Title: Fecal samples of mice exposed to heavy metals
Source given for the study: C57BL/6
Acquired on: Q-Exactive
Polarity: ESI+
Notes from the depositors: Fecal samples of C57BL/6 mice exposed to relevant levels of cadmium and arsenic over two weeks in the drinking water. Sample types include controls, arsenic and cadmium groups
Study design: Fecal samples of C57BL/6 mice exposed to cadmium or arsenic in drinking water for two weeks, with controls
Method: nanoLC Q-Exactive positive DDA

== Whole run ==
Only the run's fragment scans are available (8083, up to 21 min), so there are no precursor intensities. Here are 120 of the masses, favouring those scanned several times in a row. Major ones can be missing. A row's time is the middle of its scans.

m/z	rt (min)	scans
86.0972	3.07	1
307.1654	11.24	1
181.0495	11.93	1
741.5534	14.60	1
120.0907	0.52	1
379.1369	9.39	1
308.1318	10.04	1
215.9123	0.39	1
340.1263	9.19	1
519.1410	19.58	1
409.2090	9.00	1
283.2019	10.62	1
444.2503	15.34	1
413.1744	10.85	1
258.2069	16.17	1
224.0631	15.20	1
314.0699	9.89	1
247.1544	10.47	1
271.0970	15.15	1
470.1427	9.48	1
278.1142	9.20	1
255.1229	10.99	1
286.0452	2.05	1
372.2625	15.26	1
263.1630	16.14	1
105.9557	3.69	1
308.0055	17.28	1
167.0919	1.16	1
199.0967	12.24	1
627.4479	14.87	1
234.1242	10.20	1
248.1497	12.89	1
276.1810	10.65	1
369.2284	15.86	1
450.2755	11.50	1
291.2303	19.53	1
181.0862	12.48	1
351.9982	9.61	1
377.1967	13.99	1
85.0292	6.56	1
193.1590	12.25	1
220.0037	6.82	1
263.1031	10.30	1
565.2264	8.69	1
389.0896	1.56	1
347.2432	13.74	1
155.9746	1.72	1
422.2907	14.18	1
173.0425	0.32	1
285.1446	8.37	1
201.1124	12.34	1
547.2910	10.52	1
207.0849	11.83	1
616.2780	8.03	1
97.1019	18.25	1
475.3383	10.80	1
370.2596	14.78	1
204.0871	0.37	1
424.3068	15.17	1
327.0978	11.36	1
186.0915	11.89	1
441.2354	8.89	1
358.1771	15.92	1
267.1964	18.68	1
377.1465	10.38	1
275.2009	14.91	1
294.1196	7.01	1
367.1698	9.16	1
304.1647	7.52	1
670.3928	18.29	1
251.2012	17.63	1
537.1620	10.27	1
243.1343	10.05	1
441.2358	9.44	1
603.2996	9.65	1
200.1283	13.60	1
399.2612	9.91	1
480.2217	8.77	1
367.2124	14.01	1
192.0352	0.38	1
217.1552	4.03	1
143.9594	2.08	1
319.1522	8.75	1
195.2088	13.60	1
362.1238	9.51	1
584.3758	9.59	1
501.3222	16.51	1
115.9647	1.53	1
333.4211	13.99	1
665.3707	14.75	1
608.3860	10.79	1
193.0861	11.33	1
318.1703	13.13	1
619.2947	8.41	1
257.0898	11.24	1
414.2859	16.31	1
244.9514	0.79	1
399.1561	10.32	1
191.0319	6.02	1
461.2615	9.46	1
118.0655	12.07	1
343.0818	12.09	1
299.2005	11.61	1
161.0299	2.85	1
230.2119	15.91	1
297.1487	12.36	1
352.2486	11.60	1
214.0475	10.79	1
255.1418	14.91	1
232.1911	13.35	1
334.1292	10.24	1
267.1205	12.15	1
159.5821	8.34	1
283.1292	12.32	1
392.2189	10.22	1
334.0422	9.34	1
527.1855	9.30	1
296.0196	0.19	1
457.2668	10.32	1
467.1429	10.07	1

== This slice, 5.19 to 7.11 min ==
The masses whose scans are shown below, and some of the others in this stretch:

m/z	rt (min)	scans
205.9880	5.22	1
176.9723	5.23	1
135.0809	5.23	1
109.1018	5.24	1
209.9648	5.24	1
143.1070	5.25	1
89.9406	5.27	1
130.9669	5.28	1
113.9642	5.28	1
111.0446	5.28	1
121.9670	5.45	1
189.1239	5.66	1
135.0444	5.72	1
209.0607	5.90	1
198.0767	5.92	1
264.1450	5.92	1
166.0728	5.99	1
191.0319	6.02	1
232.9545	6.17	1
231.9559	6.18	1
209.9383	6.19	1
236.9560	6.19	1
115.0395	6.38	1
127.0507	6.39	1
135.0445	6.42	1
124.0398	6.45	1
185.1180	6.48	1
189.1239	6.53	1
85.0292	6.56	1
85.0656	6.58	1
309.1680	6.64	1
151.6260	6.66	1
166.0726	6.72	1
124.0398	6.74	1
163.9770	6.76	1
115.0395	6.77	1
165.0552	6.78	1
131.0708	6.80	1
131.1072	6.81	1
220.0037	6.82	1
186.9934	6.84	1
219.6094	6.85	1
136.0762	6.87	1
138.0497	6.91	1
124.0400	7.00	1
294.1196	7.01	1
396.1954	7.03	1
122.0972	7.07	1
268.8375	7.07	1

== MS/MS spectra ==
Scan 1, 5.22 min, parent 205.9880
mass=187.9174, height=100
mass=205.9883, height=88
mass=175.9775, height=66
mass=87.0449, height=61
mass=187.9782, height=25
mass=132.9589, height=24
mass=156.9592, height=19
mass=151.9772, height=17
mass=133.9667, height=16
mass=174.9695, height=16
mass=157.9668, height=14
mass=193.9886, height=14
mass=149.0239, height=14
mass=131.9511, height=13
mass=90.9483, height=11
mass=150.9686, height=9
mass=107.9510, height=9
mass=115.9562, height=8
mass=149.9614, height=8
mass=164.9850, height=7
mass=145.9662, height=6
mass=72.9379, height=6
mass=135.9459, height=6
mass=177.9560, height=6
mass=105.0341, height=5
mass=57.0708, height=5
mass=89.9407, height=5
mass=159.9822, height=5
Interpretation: Likely inorganic or metal-containing ion.

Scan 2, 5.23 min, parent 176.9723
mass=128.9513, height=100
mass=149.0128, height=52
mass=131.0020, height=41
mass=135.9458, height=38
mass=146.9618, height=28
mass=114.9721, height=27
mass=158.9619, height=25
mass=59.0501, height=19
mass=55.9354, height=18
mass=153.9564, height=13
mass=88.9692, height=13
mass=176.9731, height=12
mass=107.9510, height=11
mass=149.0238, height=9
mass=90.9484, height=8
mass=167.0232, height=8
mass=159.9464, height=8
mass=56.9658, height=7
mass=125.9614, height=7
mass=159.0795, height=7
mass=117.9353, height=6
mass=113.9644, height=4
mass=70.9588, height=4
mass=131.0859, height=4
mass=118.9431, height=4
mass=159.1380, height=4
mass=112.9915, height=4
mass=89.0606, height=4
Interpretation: Likely inorganic or metal-containing ion.

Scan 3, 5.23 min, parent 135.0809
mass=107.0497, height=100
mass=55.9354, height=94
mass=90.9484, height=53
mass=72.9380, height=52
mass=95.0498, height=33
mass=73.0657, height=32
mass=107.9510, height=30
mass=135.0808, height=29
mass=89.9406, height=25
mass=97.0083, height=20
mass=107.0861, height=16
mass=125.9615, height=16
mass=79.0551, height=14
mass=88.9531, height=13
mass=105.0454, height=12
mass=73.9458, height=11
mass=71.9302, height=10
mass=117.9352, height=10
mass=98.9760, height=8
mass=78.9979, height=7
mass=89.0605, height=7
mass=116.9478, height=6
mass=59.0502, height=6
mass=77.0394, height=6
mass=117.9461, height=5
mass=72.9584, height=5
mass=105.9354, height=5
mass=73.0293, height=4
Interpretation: Ion formula C9H11O+; adduct and structure open. A better scan would help confirm this. Much of the strong signal is not assigned to this ion.

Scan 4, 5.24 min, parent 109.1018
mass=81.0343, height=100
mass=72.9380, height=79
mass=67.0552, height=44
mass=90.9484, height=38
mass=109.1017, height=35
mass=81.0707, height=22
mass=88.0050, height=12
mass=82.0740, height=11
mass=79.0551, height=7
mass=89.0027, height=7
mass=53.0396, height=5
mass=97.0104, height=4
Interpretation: Ion formula C8H13+; adduct and structure open. This ion alone may not settle the call. Much of the strong signal is not assigned to this ion.

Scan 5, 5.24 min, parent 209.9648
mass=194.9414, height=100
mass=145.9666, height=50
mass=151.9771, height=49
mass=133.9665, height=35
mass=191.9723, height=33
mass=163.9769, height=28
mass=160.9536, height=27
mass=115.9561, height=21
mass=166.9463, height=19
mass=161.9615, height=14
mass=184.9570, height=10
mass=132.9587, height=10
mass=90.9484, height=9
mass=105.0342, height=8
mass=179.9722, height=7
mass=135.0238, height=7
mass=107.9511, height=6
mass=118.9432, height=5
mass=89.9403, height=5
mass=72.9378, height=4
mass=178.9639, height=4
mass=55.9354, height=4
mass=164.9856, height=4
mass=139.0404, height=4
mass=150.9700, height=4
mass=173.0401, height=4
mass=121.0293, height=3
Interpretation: Likely inorganic or metal-containing ion.

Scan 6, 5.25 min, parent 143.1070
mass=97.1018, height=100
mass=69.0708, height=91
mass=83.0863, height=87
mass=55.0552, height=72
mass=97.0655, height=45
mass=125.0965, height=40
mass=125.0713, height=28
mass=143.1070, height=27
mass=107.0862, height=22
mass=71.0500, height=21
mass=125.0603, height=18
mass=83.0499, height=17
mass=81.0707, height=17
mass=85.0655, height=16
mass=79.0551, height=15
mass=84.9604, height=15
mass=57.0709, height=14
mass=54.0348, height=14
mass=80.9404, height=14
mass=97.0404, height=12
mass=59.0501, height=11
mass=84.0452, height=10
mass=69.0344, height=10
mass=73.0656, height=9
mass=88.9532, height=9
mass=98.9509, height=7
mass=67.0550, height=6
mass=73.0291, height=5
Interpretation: C8H15O2+; most likely C8H14O2 as [M+H]+. No structure assigned.
Assigned peaks:
  m/z 55.0552 C4H7+ loss of C4H8O2
  m/z 57.0709 C4H9+ loss of C4H6O2
  m/z 59.0501 C3H7O+ loss of C5H8O
  m/z 67.0550 C5H7+ loss of C3H8O2
  m/z 69.0344 C4H5O+ loss of C4H10O
  m/z 69.0708 C5H9+ loss of C3H6O2
  m/z 71.0500 C4H7O+ loss of C4H8O
  m/z 73.0291 C3H5O2+ loss of C5H10
  m/z 73.0656 C4H9O+ loss of C4H6O
  m/z 79.0551 C6H7+
  m/z 81.0707 C6H9+ loss of C2H6O2
  m/z 83.0499 C5H7O+ loss of C3H8O
  m/z 83.0863 C6H11+ loss of C2H4O2
  m/z 85.0655 C5H9O+ loss of C3H6O
  m/z 97.0655 C6H9O+ loss of C2H6O
  m/z 97.1018 C7H13+ loss of CH2O2
  m/z 107.0862 C8H11+ loss of 2 H2O
  m/z 125.0965 C8H13O+ loss of H2O
  m/z 143.1070 C8H15O2+ precursor

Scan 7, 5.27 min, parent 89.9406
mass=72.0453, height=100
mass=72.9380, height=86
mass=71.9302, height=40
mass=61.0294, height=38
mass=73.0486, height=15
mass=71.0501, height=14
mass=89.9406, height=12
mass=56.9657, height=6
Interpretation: Neutral losses: H2O to 71.9302.

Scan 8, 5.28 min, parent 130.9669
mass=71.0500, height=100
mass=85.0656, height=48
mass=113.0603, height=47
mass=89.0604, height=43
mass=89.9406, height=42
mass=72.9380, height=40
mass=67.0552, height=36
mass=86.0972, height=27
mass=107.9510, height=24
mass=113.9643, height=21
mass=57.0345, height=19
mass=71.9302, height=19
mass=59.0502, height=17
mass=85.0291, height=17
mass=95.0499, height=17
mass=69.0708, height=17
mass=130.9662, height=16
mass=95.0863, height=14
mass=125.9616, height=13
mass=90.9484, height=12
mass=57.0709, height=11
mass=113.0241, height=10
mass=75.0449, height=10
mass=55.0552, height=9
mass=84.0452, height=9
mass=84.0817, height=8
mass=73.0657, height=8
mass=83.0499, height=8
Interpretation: Unassigned.

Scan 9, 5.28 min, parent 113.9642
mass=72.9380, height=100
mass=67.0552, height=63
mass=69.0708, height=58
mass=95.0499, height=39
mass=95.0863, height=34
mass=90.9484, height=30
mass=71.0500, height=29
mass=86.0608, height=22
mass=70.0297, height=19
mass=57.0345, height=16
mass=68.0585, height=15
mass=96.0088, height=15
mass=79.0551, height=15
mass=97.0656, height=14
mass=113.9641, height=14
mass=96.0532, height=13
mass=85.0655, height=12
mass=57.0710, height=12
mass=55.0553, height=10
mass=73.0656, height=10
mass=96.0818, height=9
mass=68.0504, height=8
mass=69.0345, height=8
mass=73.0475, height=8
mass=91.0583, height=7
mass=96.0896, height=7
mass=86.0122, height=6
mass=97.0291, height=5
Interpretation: Likely iron adduct ion: FeC2H4NO+. A better scan would help confirm this.

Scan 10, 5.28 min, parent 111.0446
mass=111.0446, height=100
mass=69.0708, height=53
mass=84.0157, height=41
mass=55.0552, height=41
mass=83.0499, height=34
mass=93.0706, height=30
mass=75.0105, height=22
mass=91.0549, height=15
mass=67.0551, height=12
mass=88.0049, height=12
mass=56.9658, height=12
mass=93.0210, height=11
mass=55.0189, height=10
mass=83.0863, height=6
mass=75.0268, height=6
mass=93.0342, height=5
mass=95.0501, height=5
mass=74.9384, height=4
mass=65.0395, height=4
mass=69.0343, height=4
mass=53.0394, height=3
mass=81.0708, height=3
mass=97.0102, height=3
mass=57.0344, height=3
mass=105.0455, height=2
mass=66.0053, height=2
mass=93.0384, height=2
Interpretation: Tentative composition C6H7O2+. A better scan would help confirm this.

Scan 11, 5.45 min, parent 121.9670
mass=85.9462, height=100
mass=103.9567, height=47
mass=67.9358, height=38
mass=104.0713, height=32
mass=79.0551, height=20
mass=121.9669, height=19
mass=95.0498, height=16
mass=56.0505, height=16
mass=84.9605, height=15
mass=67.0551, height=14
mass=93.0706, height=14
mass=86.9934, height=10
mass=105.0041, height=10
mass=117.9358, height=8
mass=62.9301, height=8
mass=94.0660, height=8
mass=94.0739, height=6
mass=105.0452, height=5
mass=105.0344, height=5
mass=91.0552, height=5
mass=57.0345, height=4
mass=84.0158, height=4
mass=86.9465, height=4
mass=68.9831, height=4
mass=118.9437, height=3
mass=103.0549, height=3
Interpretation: Likely chromium adduct ion: CrH6O4+.

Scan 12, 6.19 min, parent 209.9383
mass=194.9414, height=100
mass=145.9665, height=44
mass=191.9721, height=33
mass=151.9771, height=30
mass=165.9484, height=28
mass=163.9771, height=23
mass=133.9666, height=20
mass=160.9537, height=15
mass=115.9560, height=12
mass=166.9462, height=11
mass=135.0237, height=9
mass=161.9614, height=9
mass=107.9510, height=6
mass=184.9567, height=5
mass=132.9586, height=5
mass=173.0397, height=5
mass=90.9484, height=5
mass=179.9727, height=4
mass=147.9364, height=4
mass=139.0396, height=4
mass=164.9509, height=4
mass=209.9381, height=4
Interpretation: Likely inorganic or metal-containing ion.

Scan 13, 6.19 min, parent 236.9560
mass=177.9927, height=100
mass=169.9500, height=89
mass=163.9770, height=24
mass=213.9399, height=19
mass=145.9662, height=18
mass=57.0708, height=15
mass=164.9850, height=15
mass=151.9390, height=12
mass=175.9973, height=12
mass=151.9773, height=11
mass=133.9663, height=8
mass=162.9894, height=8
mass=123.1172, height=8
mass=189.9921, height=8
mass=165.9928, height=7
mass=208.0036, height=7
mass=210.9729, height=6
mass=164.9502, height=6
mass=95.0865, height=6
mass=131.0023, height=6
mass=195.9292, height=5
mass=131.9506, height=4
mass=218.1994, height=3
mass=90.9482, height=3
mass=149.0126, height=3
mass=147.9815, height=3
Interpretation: Not annotated.

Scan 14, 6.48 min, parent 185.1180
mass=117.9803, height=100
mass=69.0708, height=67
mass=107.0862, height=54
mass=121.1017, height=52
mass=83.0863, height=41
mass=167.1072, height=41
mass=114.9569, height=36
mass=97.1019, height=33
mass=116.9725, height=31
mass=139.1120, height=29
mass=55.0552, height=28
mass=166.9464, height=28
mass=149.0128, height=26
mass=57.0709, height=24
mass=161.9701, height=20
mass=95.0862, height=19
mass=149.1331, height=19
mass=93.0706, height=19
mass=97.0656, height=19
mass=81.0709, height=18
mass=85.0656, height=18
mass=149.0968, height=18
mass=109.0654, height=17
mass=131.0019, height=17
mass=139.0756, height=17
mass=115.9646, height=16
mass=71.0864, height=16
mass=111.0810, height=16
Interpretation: C10H17O3+; most likely C10H16O3 as [M+H]+. No structure assigned.
Assigned peaks:
  m/z 55.0552 C4H7+ loss of C6H10O3
  m/z 57.0709 C4H9+ loss of C6H8O3
  m/z 69.0708 C5H9+ loss of C5H8O3
  m/z 71.0864 C5H11+ loss of C5H6O3
  m/z 81.0709 C6H9+ loss of C4H8O3
  m/z 83.0863 C6H11+ loss of C4H6O3
  m/z 85.0656 C5H9O+ loss of C5H8O2
  m/z 93.0706 C7H9+ loss of C3H8O3
  m/z 95.0862 C7H11+ loss of C3H6O3
  m/z 97.0656 C6H9O+ loss of C4H8O2
  m/z 97.1019 C7H13+ loss of C3H4O3
  m/z 107.0862 C8H11+ loss of C2H6O3
  m/z 109.0654 C7H9O+ loss of C3H8O2
  m/z 111.0810 C7H11O+ loss of C3H6O2
  m/z 121.1017 C9H13+ loss of CH2O2 + H2O
  m/z 139.0756 C8H11O2+ loss of C2H6O
  m/z 139.1120 C9H15O+ loss of CH2O2
  m/z 149.0968 C10H13O+ loss of 2 H2O
  m/z 167.1072 C10H15O2+ loss of H2O

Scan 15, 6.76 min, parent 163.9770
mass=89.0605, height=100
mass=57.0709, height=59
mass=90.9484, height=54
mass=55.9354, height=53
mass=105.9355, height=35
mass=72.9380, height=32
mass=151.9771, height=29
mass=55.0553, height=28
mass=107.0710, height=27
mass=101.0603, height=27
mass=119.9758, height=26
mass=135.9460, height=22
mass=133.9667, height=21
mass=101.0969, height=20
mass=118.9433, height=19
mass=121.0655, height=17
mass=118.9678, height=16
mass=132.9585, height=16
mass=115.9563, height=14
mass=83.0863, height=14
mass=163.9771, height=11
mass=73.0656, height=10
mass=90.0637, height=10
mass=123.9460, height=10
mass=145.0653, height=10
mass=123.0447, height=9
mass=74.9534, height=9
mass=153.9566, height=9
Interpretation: Likely inorganic or metal-containing ion.

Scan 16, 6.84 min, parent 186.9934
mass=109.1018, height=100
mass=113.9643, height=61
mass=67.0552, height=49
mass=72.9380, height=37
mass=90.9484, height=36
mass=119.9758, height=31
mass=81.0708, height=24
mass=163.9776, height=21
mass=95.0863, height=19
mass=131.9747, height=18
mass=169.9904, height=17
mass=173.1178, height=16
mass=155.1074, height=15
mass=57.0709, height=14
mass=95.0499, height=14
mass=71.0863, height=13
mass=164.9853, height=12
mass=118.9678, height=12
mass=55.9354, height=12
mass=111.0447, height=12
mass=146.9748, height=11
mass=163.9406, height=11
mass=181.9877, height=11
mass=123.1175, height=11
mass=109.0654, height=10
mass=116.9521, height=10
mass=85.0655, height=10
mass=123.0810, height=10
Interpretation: Likely iron adduct ion: FeC5H9NO3+.

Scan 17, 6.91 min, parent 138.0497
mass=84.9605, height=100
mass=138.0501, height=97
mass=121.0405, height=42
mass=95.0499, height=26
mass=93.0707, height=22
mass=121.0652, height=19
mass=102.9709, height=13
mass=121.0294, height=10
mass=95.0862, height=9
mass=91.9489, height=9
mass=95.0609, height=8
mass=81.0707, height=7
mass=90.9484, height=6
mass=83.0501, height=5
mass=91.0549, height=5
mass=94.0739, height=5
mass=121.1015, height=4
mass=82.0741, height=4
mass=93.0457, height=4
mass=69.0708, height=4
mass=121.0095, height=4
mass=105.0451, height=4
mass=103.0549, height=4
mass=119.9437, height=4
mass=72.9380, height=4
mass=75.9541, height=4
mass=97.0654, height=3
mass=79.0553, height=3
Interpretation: By mass alone: 93.0707 C7H9+, 91.0549 C7H7+.

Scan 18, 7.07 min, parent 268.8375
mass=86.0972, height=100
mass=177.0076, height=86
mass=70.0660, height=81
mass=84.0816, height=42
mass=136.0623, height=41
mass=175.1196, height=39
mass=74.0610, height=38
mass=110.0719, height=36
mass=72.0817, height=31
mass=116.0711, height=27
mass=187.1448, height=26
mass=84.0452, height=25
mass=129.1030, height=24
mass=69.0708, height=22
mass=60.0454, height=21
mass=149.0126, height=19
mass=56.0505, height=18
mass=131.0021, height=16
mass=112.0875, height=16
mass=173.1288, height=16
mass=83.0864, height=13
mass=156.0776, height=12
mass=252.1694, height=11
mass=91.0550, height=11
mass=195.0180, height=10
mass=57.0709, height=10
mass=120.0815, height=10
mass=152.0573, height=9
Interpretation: By mass alone: 60.0454 C2H6NO+, 57.0709 C4H9+.

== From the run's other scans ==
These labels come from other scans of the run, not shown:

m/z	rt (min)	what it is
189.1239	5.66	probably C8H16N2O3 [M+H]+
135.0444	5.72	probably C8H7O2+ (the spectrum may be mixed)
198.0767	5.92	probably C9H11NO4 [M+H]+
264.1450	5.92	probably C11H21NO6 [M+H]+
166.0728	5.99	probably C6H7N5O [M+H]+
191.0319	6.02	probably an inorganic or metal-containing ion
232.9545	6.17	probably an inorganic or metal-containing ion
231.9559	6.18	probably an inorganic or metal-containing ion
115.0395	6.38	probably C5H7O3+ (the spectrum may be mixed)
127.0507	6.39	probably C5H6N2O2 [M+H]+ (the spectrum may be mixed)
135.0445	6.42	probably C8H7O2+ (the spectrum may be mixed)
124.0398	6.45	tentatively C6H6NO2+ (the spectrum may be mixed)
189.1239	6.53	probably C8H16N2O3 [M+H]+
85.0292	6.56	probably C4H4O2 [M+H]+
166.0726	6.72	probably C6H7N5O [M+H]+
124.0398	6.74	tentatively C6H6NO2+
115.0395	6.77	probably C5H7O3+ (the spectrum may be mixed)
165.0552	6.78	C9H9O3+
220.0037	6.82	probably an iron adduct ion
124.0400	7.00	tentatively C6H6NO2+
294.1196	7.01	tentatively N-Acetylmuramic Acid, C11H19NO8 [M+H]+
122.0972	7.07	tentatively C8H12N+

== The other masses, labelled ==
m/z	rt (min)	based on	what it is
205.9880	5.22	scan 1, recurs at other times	probably an inorganic or metal-containing ion (perhaps background, or a peak's tail)
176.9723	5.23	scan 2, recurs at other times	probably an inorganic or metal-containing ion (perhaps background, or a peak's tail)
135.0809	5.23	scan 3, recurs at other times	probably C9H11O+ (the spectrum may be mixed) (perhaps background, or a peak's tail)
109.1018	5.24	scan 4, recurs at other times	probably C8H13+ (the spectrum may be mixed) (perhaps background, or a peak's tail)
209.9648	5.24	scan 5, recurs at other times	probably an inorganic or metal-containing ion (perhaps background, or a peak's tail)
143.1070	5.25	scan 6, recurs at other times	probably C8H14O2 [M+H]+ (perhaps background, or a peak's tail)
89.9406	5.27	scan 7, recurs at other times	unlabelled (perhaps background, or a peak's tail)
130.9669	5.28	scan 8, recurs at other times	unlabelled (perhaps background, or a peak's tail)
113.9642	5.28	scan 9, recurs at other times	probably an iron adduct ion (perhaps background, or a peak's tail)
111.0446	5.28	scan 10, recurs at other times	tentatively C6H7O2+ (perhaps background, or a peak's tail)
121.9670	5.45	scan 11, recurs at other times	probably a chromium adduct ion (perhaps background, or a peak's tail)
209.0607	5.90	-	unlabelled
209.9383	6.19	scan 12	probably an inorganic or metal-containing ion
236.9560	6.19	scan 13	unlabelled
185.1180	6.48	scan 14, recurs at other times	probably C10H16O3 [M+H]+ (perhaps background, or a peak's tail)
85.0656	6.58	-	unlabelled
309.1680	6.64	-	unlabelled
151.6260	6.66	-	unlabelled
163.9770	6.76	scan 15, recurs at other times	probably an inorganic or metal-containing ion (perhaps background, or a peak's tail)
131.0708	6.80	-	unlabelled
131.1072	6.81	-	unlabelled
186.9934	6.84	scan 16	probably an iron adduct ion
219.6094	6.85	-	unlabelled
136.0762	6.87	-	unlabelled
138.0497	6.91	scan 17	unlabelled
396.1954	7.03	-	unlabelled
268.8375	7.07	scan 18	unlabelled